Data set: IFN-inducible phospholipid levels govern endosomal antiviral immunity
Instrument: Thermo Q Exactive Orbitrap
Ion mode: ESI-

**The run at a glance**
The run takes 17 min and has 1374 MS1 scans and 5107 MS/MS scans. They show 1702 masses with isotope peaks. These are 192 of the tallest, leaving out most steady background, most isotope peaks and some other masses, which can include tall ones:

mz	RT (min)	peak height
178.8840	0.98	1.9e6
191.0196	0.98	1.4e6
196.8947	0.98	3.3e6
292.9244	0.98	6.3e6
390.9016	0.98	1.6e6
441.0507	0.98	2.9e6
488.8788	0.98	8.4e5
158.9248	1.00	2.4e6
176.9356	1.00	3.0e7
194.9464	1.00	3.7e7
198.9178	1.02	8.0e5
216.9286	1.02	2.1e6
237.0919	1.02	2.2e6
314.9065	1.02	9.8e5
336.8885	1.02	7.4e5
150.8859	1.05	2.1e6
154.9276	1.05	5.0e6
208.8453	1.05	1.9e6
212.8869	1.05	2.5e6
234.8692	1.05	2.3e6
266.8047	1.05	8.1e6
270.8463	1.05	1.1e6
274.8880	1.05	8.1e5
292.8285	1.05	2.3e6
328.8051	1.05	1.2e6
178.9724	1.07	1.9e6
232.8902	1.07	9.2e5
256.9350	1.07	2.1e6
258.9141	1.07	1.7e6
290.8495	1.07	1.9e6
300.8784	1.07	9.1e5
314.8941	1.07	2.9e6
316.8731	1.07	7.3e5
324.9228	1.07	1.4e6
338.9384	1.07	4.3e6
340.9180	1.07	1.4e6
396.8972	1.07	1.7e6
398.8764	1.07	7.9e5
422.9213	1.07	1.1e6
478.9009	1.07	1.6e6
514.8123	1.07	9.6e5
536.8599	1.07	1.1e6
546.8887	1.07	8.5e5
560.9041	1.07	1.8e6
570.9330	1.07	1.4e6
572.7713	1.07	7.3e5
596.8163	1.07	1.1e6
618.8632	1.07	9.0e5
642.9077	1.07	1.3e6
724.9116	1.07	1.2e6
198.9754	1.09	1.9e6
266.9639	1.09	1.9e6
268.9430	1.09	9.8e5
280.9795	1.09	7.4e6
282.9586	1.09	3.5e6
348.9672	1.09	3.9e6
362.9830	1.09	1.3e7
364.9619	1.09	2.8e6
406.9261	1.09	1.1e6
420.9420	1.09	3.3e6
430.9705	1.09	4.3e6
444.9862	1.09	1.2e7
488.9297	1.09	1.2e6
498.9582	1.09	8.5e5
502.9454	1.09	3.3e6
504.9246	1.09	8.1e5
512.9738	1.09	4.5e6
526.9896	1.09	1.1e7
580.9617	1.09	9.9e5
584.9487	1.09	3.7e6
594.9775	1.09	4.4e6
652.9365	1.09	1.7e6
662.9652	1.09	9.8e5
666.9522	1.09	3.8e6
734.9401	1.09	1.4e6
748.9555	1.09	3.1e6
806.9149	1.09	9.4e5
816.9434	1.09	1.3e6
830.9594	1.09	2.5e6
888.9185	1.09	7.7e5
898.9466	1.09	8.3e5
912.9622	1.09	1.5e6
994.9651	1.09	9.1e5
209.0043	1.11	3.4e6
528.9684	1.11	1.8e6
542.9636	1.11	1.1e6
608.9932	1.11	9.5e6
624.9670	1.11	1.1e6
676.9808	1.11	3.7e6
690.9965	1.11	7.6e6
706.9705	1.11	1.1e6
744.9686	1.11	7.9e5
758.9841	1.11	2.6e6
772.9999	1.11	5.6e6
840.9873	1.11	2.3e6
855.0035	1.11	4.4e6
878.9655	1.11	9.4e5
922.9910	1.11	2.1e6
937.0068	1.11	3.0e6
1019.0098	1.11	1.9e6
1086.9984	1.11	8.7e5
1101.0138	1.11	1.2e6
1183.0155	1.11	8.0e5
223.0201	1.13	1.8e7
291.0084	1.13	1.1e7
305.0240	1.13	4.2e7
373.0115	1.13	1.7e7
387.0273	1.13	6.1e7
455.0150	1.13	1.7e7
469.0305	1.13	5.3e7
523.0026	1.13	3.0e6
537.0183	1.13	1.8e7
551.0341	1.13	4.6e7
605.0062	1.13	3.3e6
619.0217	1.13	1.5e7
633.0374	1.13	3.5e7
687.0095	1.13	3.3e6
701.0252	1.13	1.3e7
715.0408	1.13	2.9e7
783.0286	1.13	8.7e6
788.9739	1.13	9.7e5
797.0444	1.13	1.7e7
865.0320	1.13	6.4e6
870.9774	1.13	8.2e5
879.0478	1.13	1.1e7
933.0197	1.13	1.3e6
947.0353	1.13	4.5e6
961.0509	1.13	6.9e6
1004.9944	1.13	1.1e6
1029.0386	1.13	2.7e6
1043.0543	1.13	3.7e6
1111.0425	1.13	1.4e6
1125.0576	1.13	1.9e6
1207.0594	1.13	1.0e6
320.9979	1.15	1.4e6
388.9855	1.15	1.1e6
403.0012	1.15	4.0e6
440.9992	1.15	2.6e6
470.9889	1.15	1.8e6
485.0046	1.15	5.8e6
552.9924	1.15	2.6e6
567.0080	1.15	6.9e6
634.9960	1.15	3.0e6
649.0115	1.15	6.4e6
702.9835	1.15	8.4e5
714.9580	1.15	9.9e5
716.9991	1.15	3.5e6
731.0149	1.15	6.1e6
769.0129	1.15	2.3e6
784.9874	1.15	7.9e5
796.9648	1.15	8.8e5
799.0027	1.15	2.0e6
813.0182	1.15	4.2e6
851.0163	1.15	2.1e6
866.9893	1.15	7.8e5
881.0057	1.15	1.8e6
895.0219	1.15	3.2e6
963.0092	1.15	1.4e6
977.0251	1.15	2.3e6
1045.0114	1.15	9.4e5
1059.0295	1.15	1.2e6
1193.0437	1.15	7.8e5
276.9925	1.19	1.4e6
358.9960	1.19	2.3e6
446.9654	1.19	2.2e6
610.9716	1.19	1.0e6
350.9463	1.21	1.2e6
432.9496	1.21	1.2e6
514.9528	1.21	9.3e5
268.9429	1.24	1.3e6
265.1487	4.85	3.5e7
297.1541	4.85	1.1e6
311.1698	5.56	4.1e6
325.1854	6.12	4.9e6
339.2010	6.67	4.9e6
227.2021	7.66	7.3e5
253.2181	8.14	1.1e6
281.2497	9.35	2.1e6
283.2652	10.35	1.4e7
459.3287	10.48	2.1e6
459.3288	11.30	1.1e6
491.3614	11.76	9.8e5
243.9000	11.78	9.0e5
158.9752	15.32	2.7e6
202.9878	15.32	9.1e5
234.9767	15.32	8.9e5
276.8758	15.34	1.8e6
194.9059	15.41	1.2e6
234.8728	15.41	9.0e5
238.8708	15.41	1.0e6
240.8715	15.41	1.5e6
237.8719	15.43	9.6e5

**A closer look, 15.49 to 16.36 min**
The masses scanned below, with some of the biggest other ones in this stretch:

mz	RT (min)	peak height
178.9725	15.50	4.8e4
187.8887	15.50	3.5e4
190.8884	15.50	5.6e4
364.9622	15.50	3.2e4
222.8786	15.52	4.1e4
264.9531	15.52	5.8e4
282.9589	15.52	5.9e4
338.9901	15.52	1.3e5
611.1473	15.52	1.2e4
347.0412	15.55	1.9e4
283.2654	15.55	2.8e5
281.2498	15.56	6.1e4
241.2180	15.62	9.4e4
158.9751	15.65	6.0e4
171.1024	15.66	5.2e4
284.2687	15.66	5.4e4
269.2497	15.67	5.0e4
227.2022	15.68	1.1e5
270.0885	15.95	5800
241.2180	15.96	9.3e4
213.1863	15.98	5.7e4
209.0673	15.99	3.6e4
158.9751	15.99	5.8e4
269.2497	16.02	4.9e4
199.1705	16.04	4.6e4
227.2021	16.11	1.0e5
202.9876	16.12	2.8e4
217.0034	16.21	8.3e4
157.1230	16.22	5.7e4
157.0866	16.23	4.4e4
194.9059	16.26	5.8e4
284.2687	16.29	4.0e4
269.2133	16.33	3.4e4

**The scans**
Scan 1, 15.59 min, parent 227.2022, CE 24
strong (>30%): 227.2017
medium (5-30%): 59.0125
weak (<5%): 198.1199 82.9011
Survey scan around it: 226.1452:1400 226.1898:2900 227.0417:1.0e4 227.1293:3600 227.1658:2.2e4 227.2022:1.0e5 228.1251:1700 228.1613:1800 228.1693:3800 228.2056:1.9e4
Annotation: Likely formula C14H28O2 ([M-H]-, ion C14H27O2-). This scan alone may not settle the call. Estimated probability 0.72.
Possible structures for C14H28O2 [M-H]- (probability): Dodecyl acetate, CCCCCCCCCCCCOC(C)=O, p=26%; 2,4,6,8-tetramethyl-decanoic acid, CCC(C)CC(C)CC(C)CC(C)C(=O)O, p=5%; none of these, p=69%
Fragment ions: 59.0125 = C2H3O2- loss of C12H24; 227.2017 = precursor

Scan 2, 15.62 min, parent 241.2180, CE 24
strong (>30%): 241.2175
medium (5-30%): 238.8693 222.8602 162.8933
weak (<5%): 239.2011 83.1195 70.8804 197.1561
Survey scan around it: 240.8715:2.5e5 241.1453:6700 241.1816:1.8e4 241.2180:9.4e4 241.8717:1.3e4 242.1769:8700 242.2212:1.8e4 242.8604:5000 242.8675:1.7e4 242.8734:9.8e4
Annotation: Likely inorganic or metal-containing ion. Estimated probability 0.80. The spectrum may be mixed.

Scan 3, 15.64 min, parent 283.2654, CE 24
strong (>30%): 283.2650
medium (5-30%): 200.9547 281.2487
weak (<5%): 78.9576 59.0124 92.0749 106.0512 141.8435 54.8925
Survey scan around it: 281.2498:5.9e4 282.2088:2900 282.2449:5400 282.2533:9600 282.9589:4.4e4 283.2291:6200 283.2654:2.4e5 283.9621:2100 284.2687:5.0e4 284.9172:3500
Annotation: Likely formula C18H36O2 ([M-H]-, ion C18H35O2-).

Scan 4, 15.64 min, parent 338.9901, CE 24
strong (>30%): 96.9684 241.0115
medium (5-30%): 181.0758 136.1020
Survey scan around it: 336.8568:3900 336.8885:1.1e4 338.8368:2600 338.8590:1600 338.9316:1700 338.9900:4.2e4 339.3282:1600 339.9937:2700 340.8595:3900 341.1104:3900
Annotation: Tentative composition C6H13O12P2-. Estimated probability 0.89. Likely class: Organooxygen compounds.
Fragment ions: 96.9684 = H2O4P-; 241.0115 = C6H10O8P- loss of H3PO4

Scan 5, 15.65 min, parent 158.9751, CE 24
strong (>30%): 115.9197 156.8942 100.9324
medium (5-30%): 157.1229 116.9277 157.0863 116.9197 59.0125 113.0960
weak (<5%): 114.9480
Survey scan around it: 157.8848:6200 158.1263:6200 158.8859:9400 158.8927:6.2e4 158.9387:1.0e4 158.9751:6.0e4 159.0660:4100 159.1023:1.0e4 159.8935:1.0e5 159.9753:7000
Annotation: Likely inorganic or metal-containing ion. Estimated probability 0.80. The spectrum may be mixed.

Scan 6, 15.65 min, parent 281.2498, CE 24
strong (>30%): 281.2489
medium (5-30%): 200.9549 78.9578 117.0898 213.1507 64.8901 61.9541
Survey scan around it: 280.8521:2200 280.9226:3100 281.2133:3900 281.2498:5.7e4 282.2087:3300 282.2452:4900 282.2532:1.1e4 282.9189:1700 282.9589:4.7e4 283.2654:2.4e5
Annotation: Ion formula C18H33O2-; adduct and structure open. This scan alone may not settle the call.

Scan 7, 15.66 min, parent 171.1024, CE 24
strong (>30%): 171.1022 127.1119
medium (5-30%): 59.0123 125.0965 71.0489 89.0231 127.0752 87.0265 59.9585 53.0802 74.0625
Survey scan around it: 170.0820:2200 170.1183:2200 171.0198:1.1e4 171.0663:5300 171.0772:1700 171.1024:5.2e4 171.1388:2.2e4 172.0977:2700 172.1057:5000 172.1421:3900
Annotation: Tentative composition C9H15O3-. This scan alone may not settle the call. Estimated probability 0.89.
Fragment ions: 71.0489 = C4H7O- loss of C5H8O2; 89.0231 = C3H5O3- loss of C6H10; 125.0965 = C8H13O- loss of CH2O2; 127.0752 = C7H11O2- loss of C2H4O; 127.1119 = C8H15O- loss of CO2; 171.1022 = precursor

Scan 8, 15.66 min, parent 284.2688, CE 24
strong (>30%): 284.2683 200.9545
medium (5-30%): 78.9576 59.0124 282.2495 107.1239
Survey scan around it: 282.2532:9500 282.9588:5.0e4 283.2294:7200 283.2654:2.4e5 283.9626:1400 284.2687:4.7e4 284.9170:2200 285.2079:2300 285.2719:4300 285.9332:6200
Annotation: Tentative composition C18H35O2-. What was isolated is the M+1 isotope of that ion.

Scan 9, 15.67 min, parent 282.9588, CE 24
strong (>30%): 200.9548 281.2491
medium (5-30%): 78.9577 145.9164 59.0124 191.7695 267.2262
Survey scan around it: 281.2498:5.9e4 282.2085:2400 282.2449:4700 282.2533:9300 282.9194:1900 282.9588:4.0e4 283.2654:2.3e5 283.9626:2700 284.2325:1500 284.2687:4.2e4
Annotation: Likely inorganic or metal-containing ion. This scan alone may not settle the call. Estimated probability 0.78. The spectrum may be mixed.

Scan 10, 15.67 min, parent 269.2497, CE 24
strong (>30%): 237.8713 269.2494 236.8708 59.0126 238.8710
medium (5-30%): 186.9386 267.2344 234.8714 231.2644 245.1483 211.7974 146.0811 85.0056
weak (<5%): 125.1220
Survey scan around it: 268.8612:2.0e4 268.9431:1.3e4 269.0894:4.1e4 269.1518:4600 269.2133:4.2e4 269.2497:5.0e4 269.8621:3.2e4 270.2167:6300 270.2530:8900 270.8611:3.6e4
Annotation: Tentative composition C17H33O2-. Much of the strong signal is not assigned to this ion. The spectrum may be mixed.

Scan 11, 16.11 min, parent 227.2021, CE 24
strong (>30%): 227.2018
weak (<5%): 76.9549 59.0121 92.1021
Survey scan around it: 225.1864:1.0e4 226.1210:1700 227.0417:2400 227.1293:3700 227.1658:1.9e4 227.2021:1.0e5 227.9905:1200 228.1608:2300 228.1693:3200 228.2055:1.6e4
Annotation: Ion formula C14H27O2-; adduct and structure open. This scan alone may not settle the call.

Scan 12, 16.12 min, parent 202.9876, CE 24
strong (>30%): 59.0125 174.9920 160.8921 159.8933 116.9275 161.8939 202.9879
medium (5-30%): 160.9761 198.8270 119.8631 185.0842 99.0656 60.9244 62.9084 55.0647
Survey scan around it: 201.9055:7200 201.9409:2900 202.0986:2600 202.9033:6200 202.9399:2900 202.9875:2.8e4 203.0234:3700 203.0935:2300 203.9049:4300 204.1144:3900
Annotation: Precursor loses CO to 174.9920, C2H2O to 160.9761.

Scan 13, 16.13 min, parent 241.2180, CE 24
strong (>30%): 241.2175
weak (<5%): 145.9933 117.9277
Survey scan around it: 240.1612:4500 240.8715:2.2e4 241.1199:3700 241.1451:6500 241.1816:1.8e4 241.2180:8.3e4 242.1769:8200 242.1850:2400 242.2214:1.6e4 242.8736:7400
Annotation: Tentative composition C15H29O2-. This scan alone may not settle the call.

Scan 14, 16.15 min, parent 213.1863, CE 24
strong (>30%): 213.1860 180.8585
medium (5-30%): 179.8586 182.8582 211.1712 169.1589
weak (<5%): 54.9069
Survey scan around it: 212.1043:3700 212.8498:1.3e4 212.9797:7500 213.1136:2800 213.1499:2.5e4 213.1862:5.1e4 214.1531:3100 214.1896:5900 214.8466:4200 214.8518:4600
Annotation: Likely inorganic or metal-containing ion. This scan alone may not settle the call. Estimated probability 0.78.

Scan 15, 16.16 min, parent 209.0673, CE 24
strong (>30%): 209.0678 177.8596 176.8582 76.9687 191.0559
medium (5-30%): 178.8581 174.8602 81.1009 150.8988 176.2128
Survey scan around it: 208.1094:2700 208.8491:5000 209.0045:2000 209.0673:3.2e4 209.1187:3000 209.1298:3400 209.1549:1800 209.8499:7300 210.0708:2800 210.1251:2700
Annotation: Likely inorganic or metal-containing ion. Estimated probability 0.80.

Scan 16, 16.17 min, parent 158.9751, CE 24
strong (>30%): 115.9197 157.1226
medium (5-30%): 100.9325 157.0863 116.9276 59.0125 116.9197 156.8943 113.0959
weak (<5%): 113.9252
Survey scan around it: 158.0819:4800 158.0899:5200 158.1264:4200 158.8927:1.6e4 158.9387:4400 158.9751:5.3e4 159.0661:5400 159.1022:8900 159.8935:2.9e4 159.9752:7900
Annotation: Likely inorganic or metal-containing ion. Estimated probability 0.80.

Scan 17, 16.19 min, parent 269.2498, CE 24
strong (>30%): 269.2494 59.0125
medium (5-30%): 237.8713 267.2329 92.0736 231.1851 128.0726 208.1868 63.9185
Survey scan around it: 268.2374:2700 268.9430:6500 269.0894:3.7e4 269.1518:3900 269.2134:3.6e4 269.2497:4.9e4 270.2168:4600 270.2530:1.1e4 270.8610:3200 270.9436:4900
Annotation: Likely formula C17H34O2 ([M-H]-, ion C17H33O2-). The spectrum may be mixed.

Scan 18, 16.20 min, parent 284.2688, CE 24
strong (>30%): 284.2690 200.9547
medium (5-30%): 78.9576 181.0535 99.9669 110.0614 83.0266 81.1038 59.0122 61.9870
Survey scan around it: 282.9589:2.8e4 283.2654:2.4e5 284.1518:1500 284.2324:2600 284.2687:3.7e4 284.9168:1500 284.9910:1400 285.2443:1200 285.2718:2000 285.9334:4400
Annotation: Tentative composition C18H35O2-. What was isolated is the M+1 isotope of that ion.

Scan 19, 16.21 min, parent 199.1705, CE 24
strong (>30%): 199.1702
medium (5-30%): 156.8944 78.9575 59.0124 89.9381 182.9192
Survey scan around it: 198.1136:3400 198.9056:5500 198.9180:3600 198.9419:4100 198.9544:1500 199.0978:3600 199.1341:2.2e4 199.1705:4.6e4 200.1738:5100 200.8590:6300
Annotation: Tentative composition C12H23O2-.

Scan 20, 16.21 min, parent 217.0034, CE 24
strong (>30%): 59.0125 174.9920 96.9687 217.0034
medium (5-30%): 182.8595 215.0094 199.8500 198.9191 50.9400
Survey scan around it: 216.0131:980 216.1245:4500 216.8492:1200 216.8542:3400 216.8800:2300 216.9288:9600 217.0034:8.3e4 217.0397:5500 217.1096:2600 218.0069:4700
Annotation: Tentative formulas, best first: C4H11O6P2- 0.59. The first would be C4H12O6P2 as [M-H]-. Assuming C4H11O6P2-: peaks explained: 174.9920 C2H9O5P2-, 59.0125 C2H3O2-. Precursor loses C2H2O to 174.9920.

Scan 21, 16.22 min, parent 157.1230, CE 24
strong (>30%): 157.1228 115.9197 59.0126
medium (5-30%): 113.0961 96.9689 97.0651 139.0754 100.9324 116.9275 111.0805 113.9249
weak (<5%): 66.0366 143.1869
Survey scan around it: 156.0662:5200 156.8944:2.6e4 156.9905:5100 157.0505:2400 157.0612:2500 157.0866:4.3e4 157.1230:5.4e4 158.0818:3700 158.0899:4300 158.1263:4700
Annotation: Tentative composition C9H17O2-. This scan alone may not settle the call. The spectrum may be mixed.

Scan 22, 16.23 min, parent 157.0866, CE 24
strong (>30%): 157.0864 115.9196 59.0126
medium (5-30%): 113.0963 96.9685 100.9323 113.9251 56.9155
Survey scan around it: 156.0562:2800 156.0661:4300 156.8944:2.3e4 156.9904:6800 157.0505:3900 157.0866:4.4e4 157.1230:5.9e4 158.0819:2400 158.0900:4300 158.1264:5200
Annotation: Precursor loses CO2 to 113.0963. The spectrum may be mixed.

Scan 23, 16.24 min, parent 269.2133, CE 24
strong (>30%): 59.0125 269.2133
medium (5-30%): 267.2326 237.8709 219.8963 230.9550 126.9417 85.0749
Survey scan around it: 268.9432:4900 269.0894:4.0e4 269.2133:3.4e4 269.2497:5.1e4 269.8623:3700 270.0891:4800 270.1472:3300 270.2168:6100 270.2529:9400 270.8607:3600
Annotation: Tentative formulas, best first: C16H29O3- 0.32. The spectrum may be mixed.

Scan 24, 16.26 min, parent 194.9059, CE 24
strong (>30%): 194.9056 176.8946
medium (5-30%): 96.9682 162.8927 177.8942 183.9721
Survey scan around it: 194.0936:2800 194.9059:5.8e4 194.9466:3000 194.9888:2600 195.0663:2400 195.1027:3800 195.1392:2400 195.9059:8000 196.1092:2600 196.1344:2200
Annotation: Likely inorganic or metal-containing ion. Estimated probability 0.65.

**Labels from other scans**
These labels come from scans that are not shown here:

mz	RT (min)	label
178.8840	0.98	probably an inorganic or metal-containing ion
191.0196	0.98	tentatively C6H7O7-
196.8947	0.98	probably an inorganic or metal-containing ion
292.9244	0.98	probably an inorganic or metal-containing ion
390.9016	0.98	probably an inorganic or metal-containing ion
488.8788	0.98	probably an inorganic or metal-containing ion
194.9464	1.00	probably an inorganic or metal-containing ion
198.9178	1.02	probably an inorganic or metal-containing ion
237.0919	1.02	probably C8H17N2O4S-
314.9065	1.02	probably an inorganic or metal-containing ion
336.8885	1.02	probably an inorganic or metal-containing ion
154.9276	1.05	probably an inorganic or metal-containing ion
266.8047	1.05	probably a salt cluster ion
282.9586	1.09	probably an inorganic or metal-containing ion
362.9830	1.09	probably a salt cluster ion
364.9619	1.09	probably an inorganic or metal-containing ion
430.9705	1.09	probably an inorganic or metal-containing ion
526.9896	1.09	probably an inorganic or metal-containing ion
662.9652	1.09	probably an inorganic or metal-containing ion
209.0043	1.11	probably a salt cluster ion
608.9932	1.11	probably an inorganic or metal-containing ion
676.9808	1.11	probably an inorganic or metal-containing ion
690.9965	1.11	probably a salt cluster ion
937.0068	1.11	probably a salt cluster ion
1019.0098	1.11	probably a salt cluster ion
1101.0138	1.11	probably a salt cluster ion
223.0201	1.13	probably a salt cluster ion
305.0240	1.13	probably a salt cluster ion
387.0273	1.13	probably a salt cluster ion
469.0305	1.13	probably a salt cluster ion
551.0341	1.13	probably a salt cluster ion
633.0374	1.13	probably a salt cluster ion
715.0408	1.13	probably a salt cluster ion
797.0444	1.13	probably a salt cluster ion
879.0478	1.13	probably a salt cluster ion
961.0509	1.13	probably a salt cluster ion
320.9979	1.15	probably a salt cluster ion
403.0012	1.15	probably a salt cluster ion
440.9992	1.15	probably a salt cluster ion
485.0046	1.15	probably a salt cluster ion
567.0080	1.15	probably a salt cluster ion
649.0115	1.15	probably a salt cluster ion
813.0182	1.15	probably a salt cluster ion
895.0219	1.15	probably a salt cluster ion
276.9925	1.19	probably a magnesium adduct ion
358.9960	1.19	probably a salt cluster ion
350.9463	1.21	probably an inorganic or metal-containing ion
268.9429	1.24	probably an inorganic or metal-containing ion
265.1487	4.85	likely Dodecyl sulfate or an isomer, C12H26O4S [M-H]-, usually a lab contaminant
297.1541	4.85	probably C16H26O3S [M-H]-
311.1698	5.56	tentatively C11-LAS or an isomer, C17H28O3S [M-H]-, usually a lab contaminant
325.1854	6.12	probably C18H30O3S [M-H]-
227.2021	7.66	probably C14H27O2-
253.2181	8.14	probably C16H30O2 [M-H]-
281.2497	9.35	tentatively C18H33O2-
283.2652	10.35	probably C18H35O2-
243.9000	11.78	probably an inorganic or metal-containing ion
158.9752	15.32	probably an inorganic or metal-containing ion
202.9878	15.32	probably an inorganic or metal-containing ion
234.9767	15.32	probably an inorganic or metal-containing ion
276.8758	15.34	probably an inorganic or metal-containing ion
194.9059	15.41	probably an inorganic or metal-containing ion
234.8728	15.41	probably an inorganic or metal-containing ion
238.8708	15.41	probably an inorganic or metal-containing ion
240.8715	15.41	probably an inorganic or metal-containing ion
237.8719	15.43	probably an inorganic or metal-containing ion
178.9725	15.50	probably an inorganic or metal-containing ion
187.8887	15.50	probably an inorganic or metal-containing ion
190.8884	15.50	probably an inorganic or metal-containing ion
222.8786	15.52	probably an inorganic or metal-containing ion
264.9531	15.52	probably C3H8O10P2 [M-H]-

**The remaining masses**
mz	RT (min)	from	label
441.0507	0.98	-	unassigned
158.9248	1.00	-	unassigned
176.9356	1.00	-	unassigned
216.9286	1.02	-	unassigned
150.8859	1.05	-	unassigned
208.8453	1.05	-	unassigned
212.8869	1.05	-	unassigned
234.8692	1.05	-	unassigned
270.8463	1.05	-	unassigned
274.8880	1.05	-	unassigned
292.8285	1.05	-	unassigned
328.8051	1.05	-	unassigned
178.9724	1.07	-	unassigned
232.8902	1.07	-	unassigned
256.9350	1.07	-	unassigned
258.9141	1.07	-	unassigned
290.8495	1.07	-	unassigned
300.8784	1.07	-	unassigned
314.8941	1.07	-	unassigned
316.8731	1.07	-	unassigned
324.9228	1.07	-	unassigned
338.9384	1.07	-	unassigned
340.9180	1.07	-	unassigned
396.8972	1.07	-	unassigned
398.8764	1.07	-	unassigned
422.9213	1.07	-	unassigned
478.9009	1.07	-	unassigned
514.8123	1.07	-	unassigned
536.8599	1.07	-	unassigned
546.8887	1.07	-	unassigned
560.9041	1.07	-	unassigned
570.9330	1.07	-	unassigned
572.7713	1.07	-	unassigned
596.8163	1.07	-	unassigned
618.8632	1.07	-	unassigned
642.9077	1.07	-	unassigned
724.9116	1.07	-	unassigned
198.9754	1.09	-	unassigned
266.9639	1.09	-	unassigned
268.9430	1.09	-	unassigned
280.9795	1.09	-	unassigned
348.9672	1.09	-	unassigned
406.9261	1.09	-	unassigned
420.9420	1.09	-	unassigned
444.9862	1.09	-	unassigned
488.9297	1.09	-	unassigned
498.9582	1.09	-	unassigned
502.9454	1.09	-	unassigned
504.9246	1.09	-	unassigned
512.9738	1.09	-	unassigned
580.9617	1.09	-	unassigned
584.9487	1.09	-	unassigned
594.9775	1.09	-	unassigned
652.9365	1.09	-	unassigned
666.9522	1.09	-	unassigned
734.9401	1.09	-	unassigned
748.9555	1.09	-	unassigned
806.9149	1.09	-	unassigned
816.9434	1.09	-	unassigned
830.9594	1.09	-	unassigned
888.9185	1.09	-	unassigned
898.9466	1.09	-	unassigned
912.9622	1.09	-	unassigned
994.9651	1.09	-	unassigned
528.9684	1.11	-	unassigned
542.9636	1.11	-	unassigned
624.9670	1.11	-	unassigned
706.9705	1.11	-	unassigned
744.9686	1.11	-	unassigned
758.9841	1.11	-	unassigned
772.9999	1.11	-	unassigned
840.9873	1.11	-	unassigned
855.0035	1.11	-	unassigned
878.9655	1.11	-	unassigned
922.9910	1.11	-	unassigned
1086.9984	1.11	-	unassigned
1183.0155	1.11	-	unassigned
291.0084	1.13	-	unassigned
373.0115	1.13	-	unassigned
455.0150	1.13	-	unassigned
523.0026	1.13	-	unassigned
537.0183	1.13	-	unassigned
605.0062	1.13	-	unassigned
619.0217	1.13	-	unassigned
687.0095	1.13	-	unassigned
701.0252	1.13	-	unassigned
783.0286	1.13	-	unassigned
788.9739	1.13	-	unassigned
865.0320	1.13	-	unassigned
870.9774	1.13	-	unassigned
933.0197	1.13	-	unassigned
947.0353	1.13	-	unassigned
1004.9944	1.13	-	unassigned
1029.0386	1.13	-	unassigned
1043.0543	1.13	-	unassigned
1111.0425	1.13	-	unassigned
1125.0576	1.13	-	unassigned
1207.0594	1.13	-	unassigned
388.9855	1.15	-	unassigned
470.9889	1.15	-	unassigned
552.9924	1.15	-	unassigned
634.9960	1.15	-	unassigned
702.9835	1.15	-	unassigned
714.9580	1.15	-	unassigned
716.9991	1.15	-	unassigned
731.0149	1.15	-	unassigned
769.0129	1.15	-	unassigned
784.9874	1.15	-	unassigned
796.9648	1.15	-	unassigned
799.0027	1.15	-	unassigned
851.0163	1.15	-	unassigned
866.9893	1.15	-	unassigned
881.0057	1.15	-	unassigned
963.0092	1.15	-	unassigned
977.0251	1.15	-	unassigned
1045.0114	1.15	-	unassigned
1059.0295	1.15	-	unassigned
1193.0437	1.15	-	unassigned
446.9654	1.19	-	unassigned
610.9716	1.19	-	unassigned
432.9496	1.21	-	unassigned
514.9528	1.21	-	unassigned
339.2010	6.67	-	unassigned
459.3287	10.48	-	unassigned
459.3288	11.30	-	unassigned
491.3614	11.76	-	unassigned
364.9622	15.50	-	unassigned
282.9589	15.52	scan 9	probably an inorganic or metal-containing ion
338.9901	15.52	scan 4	tentatively C6H13O12P2-
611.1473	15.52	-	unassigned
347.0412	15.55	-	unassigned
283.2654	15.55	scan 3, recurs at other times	probably C18H36O2 [M-H]- (perhaps background, or a peak's tail)
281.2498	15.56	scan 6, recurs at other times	probably C18H33O2- (perhaps background, or a peak's tail)
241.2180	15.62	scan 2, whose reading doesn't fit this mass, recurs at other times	unassigned (perhaps background, or a peak's tail)
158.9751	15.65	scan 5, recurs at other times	probably an inorganic or metal-containing ion (perhaps background, or a peak's tail)
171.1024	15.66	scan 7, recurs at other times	tentatively C9H15O3- (perhaps background, or a peak's tail)
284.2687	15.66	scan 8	perhaps an isotope peak of C18H35O2-
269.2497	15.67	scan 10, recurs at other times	tentatively C17H33O2- (the spectrum may be mixed) (perhaps background, or a peak's tail)
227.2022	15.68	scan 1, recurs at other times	probably C14H28O2 [M-H]- (perhaps background, or a peak's tail)
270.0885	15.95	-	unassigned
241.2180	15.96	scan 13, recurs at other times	tentatively C15H29O2- (perhaps background, or a peak's tail)
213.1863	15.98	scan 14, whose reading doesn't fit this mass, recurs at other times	unassigned (perhaps background, or a peak's tail)
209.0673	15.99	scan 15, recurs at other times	probably an inorganic or metal-containing ion (perhaps background, or a peak's tail)
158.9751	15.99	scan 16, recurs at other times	probably an inorganic or metal-containing ion (perhaps background, or a peak's tail)
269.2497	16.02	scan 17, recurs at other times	probably C17H34O2 [M-H]- (the spectrum may be mixed) (perhaps background, or a peak's tail)
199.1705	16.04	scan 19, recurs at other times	tentatively C12H23O2- (perhaps background, or a peak's tail)
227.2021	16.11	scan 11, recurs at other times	probably C14H27O2- (perhaps background, or a peak's tail)
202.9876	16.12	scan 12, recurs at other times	unassigned (perhaps background, or a peak's tail)
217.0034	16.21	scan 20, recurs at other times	unassigned (perhaps background, or a peak's tail)
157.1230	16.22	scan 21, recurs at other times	tentatively C9H17O2- (the spectrum may be mixed) (perhaps background, or a peak's tail)
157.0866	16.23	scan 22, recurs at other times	unassigned (perhaps background, or a peak's tail)
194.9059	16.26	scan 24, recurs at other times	probably an inorganic or metal-containing ion (perhaps background, or a peak's tail)
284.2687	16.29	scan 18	perhaps an isotope peak of C18H35O2-
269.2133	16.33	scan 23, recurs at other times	unassigned (perhaps background, or a peak's tail)